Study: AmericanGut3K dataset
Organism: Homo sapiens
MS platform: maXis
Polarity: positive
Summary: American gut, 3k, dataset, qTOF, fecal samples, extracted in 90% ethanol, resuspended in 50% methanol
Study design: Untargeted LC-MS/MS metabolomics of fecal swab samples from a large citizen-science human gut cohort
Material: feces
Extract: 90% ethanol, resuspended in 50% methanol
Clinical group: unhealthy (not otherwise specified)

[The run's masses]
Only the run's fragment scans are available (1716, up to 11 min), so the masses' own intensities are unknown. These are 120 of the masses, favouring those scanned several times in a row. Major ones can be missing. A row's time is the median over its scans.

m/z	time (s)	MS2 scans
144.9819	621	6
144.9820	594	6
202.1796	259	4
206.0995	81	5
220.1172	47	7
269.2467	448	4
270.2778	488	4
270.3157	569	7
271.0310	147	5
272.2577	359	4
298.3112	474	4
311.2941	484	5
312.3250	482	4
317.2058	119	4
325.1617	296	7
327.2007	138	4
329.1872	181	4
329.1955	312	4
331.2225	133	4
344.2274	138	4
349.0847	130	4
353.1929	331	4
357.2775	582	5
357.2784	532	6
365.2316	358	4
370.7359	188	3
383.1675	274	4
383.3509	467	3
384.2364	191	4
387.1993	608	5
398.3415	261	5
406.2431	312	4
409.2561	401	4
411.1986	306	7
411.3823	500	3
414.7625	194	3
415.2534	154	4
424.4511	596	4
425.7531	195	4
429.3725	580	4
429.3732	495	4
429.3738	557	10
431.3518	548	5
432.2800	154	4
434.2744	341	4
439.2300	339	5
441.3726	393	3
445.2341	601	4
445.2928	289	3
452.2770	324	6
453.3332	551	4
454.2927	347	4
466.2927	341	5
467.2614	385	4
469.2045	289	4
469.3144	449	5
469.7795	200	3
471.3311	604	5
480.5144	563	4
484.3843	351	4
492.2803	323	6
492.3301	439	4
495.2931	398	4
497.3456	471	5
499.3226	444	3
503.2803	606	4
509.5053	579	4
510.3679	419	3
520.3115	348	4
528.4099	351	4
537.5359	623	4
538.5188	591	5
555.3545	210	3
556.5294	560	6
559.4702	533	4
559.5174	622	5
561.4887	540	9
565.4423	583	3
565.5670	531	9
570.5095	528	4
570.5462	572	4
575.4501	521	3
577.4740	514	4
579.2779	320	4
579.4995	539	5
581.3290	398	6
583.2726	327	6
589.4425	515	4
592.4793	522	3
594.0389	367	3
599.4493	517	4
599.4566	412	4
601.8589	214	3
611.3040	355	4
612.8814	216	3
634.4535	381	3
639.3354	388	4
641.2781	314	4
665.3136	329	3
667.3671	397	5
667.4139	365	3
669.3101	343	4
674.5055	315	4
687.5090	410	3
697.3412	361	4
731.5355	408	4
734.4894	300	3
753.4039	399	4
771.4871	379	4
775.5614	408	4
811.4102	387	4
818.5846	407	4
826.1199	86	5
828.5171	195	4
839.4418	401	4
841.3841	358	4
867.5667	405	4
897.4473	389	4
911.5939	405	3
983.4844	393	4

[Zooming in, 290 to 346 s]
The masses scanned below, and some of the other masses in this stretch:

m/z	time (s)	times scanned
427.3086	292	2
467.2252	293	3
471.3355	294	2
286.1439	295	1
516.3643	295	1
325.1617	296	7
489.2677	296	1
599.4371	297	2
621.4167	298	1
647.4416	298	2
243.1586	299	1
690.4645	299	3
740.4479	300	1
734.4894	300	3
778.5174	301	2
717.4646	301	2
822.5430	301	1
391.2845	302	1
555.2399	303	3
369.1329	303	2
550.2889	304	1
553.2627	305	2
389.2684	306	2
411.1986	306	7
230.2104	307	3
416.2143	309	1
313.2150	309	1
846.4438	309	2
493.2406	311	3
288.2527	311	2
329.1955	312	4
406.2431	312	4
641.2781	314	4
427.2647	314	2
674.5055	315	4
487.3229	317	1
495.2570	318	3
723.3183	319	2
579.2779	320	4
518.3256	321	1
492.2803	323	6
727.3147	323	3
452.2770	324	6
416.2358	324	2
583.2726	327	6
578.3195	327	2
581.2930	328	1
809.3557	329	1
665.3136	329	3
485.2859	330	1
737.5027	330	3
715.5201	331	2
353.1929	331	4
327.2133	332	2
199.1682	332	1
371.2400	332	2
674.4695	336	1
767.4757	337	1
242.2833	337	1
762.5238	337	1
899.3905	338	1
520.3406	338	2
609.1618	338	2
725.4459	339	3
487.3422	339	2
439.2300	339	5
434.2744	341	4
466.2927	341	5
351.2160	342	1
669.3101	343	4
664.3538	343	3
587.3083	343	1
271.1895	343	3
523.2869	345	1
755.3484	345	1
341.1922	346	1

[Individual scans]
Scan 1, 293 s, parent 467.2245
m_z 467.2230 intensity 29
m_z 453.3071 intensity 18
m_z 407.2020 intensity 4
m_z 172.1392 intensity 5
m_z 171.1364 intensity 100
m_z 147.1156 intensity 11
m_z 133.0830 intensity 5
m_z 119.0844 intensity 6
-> Best ion formula, uncertain: C22H36NaO9+. A better scan would help confirm this.

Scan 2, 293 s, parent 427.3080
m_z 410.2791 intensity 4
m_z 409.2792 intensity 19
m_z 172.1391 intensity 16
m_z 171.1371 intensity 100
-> Tentative formulas, best first: C25H39N4O2+ 0.36. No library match.

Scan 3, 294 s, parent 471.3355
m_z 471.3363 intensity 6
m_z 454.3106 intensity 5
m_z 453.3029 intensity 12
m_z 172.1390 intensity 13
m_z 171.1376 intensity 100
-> Tentative formulas, best first: C24H47N4O3S+ 0.11. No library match.

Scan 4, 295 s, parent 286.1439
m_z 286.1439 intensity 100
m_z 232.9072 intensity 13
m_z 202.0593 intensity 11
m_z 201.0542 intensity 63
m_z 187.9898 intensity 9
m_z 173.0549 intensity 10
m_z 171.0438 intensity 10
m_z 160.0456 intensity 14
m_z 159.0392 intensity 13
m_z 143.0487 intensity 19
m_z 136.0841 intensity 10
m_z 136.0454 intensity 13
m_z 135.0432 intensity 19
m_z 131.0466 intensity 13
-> [M+H]+ of C17H19NO3; best candidate, uncertain: Piperine, O=C(C=CC=Cc1ccc2c(c1)OCO2)N1CCCCC1.

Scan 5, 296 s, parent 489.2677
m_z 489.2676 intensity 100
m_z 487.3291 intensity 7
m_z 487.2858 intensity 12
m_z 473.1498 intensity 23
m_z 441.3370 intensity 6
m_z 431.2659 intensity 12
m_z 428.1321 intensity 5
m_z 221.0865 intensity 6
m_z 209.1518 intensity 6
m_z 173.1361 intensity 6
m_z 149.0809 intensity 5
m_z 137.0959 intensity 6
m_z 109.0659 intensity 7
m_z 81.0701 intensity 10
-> Best ion formula, uncertain: C22H42NaO10+. A better scan would help confirm this.

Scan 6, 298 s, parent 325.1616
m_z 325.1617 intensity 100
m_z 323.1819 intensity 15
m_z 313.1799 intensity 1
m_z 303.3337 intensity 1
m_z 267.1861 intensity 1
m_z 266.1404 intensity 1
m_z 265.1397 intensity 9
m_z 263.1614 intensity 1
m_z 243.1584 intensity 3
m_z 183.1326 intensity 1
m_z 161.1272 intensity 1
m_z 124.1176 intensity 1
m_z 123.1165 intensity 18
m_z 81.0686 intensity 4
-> Best ion formula, uncertain: C15H26NaO6+. A better scan would help confirm this.
Peak formulas, by exact mass:
- 123.1165: C9H15+
- 243.1584: C13H23O4+
- 263.1614: C14H24NaO3+
- 265.1397: C13H22NaO4+
- 325.1617: C15H26NaO6+ precursor

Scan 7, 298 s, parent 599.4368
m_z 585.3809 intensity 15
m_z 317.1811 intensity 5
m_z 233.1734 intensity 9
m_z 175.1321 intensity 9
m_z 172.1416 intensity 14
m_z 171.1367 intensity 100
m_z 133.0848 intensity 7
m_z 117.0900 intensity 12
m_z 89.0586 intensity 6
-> [M+H]+ of C30H62O11; a weak lead is PPG (10), CC(O)COC(C)COC(C)COC(C)COC(C)COC(C)COC(C)COC(C)COC(C)COC(C)CO or something close to it. A better scan would help confirm this.
Chance of each structure for C30H62O11 [M+H]+:
- PPG (10), CC(O)COC(C)COC(C)COC(C)COC(C)COC(C)COC(C)COC(C)COC(C)COC(C)CO, p=0.46
- CC(O)COC(C)COC(C)COC(C)COC(C)COCC(C)OCC(C)OCC(C)OCC(C)OCC(C)O, p=0.16
- other, p=0.38
Peak formulas, by exact mass:
- 89.0586: C4H9O2+
- 117.0900: C6H13O2+
- 133.0848: C6H13O3+
- 171.1367: C10H19O2+
- 175.1321: C9H19O3+
- 233.1734: C12H25O4+

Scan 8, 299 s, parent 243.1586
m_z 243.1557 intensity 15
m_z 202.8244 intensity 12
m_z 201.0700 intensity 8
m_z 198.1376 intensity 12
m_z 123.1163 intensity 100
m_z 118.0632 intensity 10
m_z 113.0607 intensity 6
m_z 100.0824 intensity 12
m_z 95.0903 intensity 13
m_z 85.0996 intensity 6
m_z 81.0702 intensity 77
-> Ion C13H23O4+, likely [M+H]+ of C13H22O4; structure open. A better scan would help confirm this.
Peak formulas, by exact mass:
- 81.0702: C6H9+
- 123.1163: C9H15+
- 243.1557: C13H23O4+ precursor

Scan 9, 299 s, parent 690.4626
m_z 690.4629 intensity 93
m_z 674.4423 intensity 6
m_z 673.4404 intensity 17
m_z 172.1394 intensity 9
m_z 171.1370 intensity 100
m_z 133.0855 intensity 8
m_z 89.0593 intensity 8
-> Likely CCCCCCCC(=O)OCCOCCOCCOCCOCCOCCOCCOCCOCCOCCOCCOCCO (C32H64O14, [M+NH4]+). Likely class: Fatty Acyls.
Chance of each structure for C32H64O14 [M+NH4]+:
- CCCCCCCC(=O)OCCOCCOCCOCCOCCOCCOCCOCCOCCOCCOCCOCCO, p=0.77
- other, p=0.23
Peak formulas, by exact mass:
- 89.0593: C4H9O2+
- 133.0855: C6H13O3+
- 171.1370: C10H19O2+
- 690.4629: C32H68NO14+ precursor

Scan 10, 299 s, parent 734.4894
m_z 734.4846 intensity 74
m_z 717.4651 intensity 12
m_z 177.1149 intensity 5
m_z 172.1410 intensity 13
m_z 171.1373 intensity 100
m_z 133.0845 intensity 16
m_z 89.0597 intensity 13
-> Likely CCCCCCCC(=O)OCCOCCOCCOCCOCCOCCOCCOCCOCCOCCOCCOCCOCCO (C34H68O15, [M+NH4]+). Likely class: Fatty Acyls.
Chance of each structure for C34H68O15 [M+NH4]+:
- CCCCCCCC(=O)OCCOCCOCCOCCOCCOCCOCCOCCOCCOCCOCCOCCOCCO, p=0.72
- CCCCC(CC)C(=O)OCCOCCOCCOCCOCCOCCOCCOCCOCCOCCOCCOCCOCCO, p=0.04
- other, p=0.24
Peak formulas, by exact mass:
- 89.0597: C4H9O2+
- 171.1373: C10H19O2+
- 717.4651: C34H69O15+
- 734.4846: C34H72NO15+ precursor

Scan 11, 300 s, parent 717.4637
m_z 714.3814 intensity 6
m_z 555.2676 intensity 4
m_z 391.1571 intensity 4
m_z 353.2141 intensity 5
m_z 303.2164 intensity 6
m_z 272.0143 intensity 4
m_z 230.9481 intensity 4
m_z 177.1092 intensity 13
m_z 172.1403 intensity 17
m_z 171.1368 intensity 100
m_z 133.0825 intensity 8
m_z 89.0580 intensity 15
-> Comes out with scan 10, and the two masses fit one molecule, C34H68O15, as [M+NH4]+ there and [M+H]+ here. So this ion is probably C34H69O15+.
Chance of each structure for C34H68O15 [M+H]+:
- CCCCC(CC)C(=O)OCCOCCOCCOCCOCCOCCOCCOCCOCCOCCOCCOCCOCCO, p=0.14
- CCCCCCCC(=O)OCCOCCOCCOCCOCCOCCOCCOCCOCCOCCOCCOCCOCCO, p=0.10
- other, p=0.76
Peak formulas, by exact mass:
- 171.1368: C10H19O2+
- 303.2164: C16H31O5+
- 353.2141: C16H33O8+
- 391.1571: C17H27O10+

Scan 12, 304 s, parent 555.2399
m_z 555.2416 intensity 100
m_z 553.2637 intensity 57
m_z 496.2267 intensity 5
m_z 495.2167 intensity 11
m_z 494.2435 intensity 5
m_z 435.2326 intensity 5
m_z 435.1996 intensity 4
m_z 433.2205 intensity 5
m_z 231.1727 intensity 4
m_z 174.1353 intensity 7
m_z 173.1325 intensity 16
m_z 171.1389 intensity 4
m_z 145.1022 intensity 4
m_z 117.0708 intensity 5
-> Best ion formula, uncertain: C25H40NaO12+. Another ion of the same compound would help confirm this.

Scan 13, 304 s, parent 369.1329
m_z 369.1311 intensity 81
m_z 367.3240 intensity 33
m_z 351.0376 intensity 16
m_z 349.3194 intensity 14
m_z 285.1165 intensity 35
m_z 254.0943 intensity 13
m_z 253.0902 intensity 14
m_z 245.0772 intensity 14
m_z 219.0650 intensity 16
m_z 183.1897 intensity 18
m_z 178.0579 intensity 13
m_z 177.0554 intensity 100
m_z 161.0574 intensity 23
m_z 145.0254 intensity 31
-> Ion C21H21O6+, likely [M+H]+ of C21H20O6; structure open.

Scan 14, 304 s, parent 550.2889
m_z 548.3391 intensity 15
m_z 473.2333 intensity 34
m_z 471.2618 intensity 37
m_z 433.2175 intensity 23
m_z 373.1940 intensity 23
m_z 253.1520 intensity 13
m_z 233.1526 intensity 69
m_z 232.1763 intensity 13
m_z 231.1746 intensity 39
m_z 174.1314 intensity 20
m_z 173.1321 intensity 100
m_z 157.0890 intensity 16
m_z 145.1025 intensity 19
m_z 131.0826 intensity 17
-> Best ion formula, uncertain: C25H44NO12+. A better scan would help confirm this.
Peak formulas, by exact mass:
- 157.0890: C11H11N+•
- 173.1321: C13H17+
- 231.1746: C16H23O+
- 233.1526: C15H21O2+

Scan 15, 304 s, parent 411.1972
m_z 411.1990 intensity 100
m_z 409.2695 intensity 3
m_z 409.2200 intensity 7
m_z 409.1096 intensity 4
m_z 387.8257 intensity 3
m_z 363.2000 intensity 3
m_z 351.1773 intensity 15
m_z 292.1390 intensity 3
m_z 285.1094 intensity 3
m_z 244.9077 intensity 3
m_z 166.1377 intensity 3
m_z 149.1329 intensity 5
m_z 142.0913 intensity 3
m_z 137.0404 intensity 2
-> Best ion formula, uncertain: C19H32NaO8+. A better scan would help confirm this.

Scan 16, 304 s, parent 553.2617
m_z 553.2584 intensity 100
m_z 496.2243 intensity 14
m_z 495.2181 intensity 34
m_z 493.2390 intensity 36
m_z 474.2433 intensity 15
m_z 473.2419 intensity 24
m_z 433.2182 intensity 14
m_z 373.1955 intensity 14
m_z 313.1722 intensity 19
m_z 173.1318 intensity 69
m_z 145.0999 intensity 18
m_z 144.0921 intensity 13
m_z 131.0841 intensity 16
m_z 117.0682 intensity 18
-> Best ion formula, uncertain: C26H42NaO11+.
Peak formulas, by exact mass:
- 144.0921: C11H12+•
- 145.0999: C11H13+
- 173.1318: C13H17+
- 373.1955: C20H30NaO5+
- 433.2182: C22H34NaO7+
- 493.2390: C24H38NaO9+
- 495.2181: C23H36NaO10+
- 553.2584: C26H42NaO11+ precursor

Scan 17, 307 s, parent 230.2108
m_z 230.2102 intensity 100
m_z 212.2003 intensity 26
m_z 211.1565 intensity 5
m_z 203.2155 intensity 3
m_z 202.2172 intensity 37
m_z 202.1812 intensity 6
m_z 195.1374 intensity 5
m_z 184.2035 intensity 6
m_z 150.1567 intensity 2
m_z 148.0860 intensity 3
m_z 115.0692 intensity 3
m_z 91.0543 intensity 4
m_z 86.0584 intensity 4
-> Ion C13H28NO2+, likely [M+H]+ of C13H27NO2; structure open. A better scan would help confirm this.
Peak formulas, by exact mass:
- 91.0543: C7H7+
- 202.2172: C12H28NO+
- 212.2003: C13H26NO+
- 230.2102: C13H28NO2+ precursor

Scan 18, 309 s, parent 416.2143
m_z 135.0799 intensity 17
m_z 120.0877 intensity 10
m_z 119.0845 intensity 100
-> Best ion formula, uncertain: C17H30N5O7+. This spectrum alone may not be enough to confirm it.
Peak formulas, by exact mass:
- 119.0845: C9H11+
- 135.0799: C9H11O+

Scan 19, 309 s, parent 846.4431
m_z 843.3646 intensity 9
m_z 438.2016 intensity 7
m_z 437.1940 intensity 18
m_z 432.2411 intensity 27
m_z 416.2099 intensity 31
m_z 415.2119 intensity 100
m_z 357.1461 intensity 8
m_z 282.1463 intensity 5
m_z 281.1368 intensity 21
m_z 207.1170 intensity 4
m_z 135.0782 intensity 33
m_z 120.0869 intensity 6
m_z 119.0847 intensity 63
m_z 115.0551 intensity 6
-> Best ion formula, uncertain: C48H64NO12+. Another ion of the same compound would help confirm this.
Peak formulas, by exact mass:
- 119.0847: C9H11+
- 207.1170: C16H15+
- 281.1368: C15H21O5+
- 357.1461: C24H21O3+
- 415.2119: C24H31O6+
- 416.2099: C16H34NO11+
- 432.2411: C17H38NO11+
- 437.1940: C26H29O6+

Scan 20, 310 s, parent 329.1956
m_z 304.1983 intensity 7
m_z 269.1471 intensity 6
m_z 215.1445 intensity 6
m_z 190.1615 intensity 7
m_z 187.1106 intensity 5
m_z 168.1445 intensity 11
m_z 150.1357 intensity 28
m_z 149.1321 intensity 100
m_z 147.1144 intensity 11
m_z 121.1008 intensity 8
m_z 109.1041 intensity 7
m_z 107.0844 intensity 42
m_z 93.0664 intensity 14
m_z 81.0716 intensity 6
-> Best ion formula, uncertain: C17H29O6+. A better scan would help confirm this.
Peak formulas, by exact mass:
- 107.0844: C8H11+
- 121.1008: C9H13+
- 149.1321: C11H17+

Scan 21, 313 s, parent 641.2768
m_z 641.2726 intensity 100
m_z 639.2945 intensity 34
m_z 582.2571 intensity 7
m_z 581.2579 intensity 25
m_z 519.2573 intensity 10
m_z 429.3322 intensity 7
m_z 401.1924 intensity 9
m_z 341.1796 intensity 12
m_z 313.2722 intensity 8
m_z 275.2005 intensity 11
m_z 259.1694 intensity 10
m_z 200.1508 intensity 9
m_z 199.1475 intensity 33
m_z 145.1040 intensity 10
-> Formula: undetermined. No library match.

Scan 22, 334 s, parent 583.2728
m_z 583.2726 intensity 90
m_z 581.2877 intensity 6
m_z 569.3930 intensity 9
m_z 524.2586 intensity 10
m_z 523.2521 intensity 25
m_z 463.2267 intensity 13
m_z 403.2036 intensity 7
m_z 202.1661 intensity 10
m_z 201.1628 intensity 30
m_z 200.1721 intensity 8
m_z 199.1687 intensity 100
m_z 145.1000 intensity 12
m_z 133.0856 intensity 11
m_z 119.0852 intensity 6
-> Best ion formula, uncertain: C27H44NaO12+.
Peak formulas, by exact mass:
- 119.0852: C9H11+
- 133.0856: C6H13O3+
- 145.1000: C11H13+
- 199.1687: C12H23O2+
- 201.1628: C15H21+
- 463.2267: C23H36NaO8+
- 583.2726: C27H44NaO12+ precursor

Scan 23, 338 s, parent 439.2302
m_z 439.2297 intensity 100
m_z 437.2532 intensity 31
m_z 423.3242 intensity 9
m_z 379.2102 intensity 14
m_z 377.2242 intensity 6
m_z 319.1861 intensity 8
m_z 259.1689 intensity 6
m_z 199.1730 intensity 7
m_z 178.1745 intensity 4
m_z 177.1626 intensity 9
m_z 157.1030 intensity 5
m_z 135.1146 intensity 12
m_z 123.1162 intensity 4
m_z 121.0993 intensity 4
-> Best ion formula, uncertain: C21H36NaO8+.

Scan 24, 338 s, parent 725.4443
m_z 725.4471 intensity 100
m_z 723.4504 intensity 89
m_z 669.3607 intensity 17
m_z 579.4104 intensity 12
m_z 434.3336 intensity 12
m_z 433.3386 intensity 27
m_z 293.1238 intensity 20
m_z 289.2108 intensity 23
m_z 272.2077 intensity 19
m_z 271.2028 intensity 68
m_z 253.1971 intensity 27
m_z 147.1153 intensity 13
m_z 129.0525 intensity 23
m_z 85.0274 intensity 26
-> Best ion formula, uncertain: C39H65O12+. A better scan would help confirm this.

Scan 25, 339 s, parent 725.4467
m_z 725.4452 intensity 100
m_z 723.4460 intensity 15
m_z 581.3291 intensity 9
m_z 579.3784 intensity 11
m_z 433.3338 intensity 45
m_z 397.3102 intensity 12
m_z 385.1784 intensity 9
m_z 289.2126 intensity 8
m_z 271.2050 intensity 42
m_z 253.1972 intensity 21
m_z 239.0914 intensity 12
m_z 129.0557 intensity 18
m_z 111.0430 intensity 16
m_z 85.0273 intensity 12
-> Best ion formula, uncertain: C39H65O12+. A better scan would help confirm this.

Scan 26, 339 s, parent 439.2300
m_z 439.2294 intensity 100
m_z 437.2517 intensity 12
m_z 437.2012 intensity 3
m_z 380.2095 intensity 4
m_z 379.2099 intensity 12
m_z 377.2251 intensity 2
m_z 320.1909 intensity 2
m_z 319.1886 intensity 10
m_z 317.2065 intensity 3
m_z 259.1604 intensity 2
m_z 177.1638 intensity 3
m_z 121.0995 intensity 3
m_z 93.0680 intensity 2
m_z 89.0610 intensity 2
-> Best ion formula, uncertain: C21H36NaO8+. A better scan would help confirm this.
Peak formulas, by exact mass:
- 177.1638: C13H21+
- 317.2065: C18H30NaO3+
- 439.2294: C21H36NaO8+ precursor

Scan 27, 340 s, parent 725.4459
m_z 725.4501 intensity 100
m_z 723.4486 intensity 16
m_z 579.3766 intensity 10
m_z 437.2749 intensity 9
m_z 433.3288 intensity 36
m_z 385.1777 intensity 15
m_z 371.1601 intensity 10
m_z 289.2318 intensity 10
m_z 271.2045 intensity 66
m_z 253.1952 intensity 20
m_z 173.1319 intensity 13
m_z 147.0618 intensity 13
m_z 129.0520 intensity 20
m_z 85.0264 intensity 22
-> Best ion formula, uncertain: C39H65O12+. Likely class: Steroids and steroid derivatives.
Chance of each structure for C39H64O12 [M+H]+:
- CC1CCC2(OC1)OC1CC3C4CC(OC5OC(C)C(O)C(OC6OC(C)C(O)C(O)C6O)C5O)C5CC(O)CCC5(C)C4CCC3(C)C1C2C, p=0.19
- Torvonin A, CC1CCC2(OC1)OC1CC3C4CC(O)C5CC(OC6OC(C)C(O)C(O)C6OC6OC(C)C(O)C(O)C6O)CCC5(C)C4CCC3(C)C1C2C, p=0.15
- CC1CCC2(OC1)OC1CC3C4CCC5CC(O)CC(OC6OC(C)C(O)C(O)C6OC6OC(C)C(O)C(O)C6O)C5(C)C4CCC3(C)C1C2C, p=0.05
- CC1CCC(C(C)C2C(O)CC3C4CC=C5CC(OC6OC(CO)C(O)C(O)C6OC6OC(C)C(O)C(O)C6O)CCC5(C)C4CCC32C)OC1, p=0.04
- other, p=0.57
Peak formulas, by exact mass:
- 173.1319: C13H17+
- 253.1952: C19H25+
- 271.2045: C19H27O+
- 385.1777: C26H25O3+
- 433.3288: C27H45O4+
- 437.2749: C21H41O9+
- 725.4501: C39H65O12+ precursor

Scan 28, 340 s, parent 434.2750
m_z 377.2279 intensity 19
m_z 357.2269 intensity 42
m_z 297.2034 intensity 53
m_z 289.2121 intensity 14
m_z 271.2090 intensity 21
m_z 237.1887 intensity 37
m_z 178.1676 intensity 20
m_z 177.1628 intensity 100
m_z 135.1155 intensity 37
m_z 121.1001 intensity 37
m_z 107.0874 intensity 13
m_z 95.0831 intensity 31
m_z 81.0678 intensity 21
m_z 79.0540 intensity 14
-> The ion is C21H40NO8+. A better scan would help confirm this.

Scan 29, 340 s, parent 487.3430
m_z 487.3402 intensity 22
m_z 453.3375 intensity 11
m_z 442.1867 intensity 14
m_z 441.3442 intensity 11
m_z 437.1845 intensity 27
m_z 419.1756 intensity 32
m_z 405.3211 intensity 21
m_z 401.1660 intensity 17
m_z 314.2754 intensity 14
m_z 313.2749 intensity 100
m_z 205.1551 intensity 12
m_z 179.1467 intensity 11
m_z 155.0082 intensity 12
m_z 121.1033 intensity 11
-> Best ion formula, uncertain: C30H47O5+. Some main peaks are unassigned, so the spectrum may be mixed.

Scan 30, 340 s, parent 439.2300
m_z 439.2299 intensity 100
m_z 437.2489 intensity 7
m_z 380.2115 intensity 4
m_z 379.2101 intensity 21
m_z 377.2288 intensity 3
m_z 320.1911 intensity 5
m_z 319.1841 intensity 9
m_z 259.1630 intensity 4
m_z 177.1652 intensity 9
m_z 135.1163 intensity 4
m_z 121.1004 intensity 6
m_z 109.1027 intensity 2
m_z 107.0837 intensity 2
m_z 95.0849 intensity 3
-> Best ion formula, uncertain: C21H36NaO8+. A better scan would help confirm this.
Peak formulas, by exact mass:
- 95.0849: C7H11+
- 121.1004: C9H13+
- 135.1163: C10H15+
- 377.2288: C20H34NaO5+
- 439.2299: C21H36NaO8+ precursor

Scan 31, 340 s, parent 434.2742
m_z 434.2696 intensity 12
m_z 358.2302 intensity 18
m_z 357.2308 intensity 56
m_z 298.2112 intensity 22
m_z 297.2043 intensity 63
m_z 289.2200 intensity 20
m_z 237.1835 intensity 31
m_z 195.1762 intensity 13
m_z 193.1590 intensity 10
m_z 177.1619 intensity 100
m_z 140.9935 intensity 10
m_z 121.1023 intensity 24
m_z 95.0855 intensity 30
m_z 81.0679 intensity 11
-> The ion is C21H40NO8+. A better scan would help confirm this.

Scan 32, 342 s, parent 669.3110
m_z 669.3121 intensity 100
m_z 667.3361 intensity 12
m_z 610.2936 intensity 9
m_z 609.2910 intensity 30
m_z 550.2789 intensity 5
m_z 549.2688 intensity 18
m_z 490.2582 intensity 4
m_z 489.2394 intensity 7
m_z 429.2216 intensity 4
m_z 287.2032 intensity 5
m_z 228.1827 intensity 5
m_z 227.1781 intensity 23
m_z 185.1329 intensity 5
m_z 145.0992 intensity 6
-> Best ion formula, uncertain: C31H50NaO14+.
Peak formulas, by exact mass:
- 185.1329: C14H17+
- 227.1781: C17H23+
- 429.2216: C23H34NaO6+
- 550.2789: C29H42O10+•
- 609.2910: C31H45O12+
- 669.3121: C31H50NaO14+ precursor

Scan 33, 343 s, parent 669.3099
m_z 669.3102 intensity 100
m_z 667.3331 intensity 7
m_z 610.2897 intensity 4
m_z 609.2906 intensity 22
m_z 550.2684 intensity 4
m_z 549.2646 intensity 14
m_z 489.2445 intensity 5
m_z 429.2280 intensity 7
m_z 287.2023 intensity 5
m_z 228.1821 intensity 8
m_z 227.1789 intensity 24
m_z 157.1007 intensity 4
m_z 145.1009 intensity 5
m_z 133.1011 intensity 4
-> Best ion formula, uncertain: C31H50NaO14+.
Peak formulas, by exact mass:
- 133.1011: C10H13+
- 145.1009: C11H13+
- 157.1007: C12H13+
- 227.1789: C17H23+
- 489.2445: C25H38NaO8+
- 549.2646: C27H42NaO10+
- 669.3102: C31H50NaO14+ precursor

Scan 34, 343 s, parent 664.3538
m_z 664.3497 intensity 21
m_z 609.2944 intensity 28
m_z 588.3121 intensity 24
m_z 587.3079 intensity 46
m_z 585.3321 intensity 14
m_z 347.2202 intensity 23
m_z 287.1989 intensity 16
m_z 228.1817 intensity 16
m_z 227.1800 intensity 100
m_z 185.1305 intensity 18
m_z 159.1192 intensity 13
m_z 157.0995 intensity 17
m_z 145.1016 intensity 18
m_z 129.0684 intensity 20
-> Best ion formula, uncertain: C31H54NO14+. Another ion of the same compound would help confirm this.
Peak formulas, by exact mass:
- 145.1016: C11H13+
- 227.1800: C17H23+
- 287.1989: C19H27O2+
- 347.2202: C21H31O4+
- 587.3079: C29H47O12+
- 588.3121: C29H48O12+•
- 609.2944: C27H47NO14+•
- 664.3497: C31H54NO14+ precursor

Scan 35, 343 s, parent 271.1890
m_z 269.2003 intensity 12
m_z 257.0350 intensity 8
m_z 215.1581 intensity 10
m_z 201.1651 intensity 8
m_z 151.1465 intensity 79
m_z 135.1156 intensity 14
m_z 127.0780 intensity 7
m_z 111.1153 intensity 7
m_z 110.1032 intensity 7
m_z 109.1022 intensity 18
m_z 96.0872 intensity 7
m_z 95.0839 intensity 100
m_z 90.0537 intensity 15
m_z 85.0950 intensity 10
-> The ion is C15H27O4+. A better scan would help confirm this. Some main peaks are unassigned, so the spectrum may be mixed.

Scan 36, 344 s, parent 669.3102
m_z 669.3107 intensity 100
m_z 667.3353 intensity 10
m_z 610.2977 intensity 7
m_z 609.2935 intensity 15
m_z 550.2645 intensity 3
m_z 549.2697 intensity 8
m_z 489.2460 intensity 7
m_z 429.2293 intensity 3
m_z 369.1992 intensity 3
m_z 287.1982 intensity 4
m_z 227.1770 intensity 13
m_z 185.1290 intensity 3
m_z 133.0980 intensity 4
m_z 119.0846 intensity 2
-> Best ion formula, uncertain: C31H50NaO14+.
Peak formulas, by exact mass:
- 119.0846: C9H11+
- 429.2293: C18H37O11+
- 489.2460: C25H38NaO8+
- 549.2697: C29H41O10+
- 669.3107: C31H50NaO14+ precursor

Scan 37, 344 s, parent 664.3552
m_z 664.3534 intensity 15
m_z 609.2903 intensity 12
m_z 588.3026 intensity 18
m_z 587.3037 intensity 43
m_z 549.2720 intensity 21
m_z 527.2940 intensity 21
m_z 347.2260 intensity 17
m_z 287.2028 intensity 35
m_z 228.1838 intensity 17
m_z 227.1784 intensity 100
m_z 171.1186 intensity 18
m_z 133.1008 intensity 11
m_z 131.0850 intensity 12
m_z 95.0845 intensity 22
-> Best ion formula, uncertain: C31H54NO14+. Another ion of the same compound would help confirm this.
Peak formulas, by exact mass:
- 95.0845: C7H11+
- 131.0850: C10H11+
- 133.1008: C10H13+
- 227.1784: C17H23+
- 587.3037: C29H47O12+
- 588.3026: C28H46NO12+
- 664.3534: C31H54NO14+ precursor

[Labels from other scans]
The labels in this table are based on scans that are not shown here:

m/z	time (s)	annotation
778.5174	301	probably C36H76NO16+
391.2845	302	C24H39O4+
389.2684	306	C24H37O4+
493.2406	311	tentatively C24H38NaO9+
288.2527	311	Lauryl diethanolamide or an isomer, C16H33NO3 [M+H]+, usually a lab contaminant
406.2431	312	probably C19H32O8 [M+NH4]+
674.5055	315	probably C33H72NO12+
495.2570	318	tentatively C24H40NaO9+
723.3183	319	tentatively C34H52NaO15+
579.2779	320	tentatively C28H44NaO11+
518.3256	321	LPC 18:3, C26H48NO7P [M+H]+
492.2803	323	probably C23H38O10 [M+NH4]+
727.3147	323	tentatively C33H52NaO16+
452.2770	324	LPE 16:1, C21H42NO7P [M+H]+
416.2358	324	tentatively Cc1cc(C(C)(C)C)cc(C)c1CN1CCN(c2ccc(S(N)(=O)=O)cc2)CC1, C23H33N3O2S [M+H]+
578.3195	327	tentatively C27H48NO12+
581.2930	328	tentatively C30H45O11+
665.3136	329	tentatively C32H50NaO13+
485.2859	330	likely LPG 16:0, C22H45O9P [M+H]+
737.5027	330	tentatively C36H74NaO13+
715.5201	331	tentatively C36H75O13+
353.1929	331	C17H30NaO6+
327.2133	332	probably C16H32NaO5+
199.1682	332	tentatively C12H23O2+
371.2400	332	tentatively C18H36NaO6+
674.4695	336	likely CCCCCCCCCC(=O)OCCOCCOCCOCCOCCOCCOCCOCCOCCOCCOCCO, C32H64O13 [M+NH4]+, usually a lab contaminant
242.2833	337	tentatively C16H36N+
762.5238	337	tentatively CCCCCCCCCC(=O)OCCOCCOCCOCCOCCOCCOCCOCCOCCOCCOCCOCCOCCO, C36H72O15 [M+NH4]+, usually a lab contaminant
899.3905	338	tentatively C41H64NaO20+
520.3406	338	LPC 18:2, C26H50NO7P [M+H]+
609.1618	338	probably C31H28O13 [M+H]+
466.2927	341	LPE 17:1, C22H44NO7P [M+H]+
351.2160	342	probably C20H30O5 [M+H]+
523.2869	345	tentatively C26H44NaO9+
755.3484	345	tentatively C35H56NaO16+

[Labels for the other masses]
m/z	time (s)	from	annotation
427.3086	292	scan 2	unknown
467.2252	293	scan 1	tentatively C22H36NaO9+
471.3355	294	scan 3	unknown
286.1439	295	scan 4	tentatively Piperine, C17H19NO3 [M+H]+
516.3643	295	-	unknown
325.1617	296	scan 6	tentatively C15H26NaO6+
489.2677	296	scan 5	tentatively C22H42NaO10+
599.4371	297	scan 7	tentatively PPG (10) or an isomer, C30H62O11 [M+H]+, usually a lab contaminant
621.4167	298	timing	probably [M+Na]+ of the molecule that gives 599.4371 (tentatively PPG (10) or an isomer), usually a lab contaminant
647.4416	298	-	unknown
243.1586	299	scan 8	probably C13H22O4 [M+H]+
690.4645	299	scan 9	likely CCCCCCCC(=O)OCCOCCOCCOCCOCCOCCOCCOCCOCCOCCOCCOCCO, C32H64O14 [M+NH4]+, usually a lab contaminant
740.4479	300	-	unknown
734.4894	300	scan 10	likely CCCCCCCC(=O)OCCOCCOCCOCCOCCOCCOCCOCCOCCOCCOCCOCCOCCO, C34H68O15 [M+NH4]+, usually a lab contaminant
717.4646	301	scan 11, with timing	probably [M+H]+ of the molecule that gives 734.4894 (C34H68O15), usually a lab contaminant
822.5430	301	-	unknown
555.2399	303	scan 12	tentatively C25H40NaO12+
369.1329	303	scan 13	probably C21H20O6 [M+H]+
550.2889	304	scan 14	tentatively C25H44NO12+
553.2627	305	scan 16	tentatively C26H42NaO11+
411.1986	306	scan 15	tentatively C19H32NaO8+
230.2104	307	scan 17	probably C13H27NO2 [M+H]+
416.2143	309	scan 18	tentatively C17H30N5O7+
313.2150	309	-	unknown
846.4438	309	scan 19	tentatively C48H64NO12+
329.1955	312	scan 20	tentatively C17H29O6+
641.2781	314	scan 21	unknown
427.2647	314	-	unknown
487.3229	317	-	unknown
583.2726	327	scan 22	tentatively C27H44NaO12+
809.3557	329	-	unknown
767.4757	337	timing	probably [M+Na]+ of the molecule that gives 762.5238 (C36H72O15), usually a lab contaminant
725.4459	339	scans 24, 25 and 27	tentatively C39H65O12+
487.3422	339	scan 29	tentatively C30H47O5+ (the spectrum may be mixed)
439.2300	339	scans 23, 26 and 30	tentatively C21H36NaO8+
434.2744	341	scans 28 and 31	probably C21H40NO8+
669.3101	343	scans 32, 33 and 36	tentatively C31H50NaO14+
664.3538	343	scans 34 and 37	tentatively C31H54NO14+
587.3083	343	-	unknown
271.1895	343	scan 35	probably C15H27O4+ (the spectrum may be mixed)
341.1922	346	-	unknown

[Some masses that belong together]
- At 297 s, 2 masses probably come from one molecule, tentatively PPG (10) or an isomer (C30H62O11), usually a lab contaminant: 599.4371 [M+H]+ and 621.4167 [M+Na]+.
- At 300 s, 2 masses probably come from one molecule, likely CCCCCCCC(=O)OCCOCCOCCOCCOCCOCCOCCOCCOCCOCCOCCOCCOCCO (C34H68O15), usually a lab contaminant: 734.4894 [M+NH4]+ and 717.4646 [M+H]+.
- At 337 s, 2 masses probably come from one molecule, tentatively CCCCCCCCCC(=O)OCCOCCOCCOCCOCCOCCOCCOCCOCCOCCOCCOCCOCCO (C36H72O15), usually a lab contaminant: 762.5238 [M+NH4]+ and 767.4757 [M+Na]+.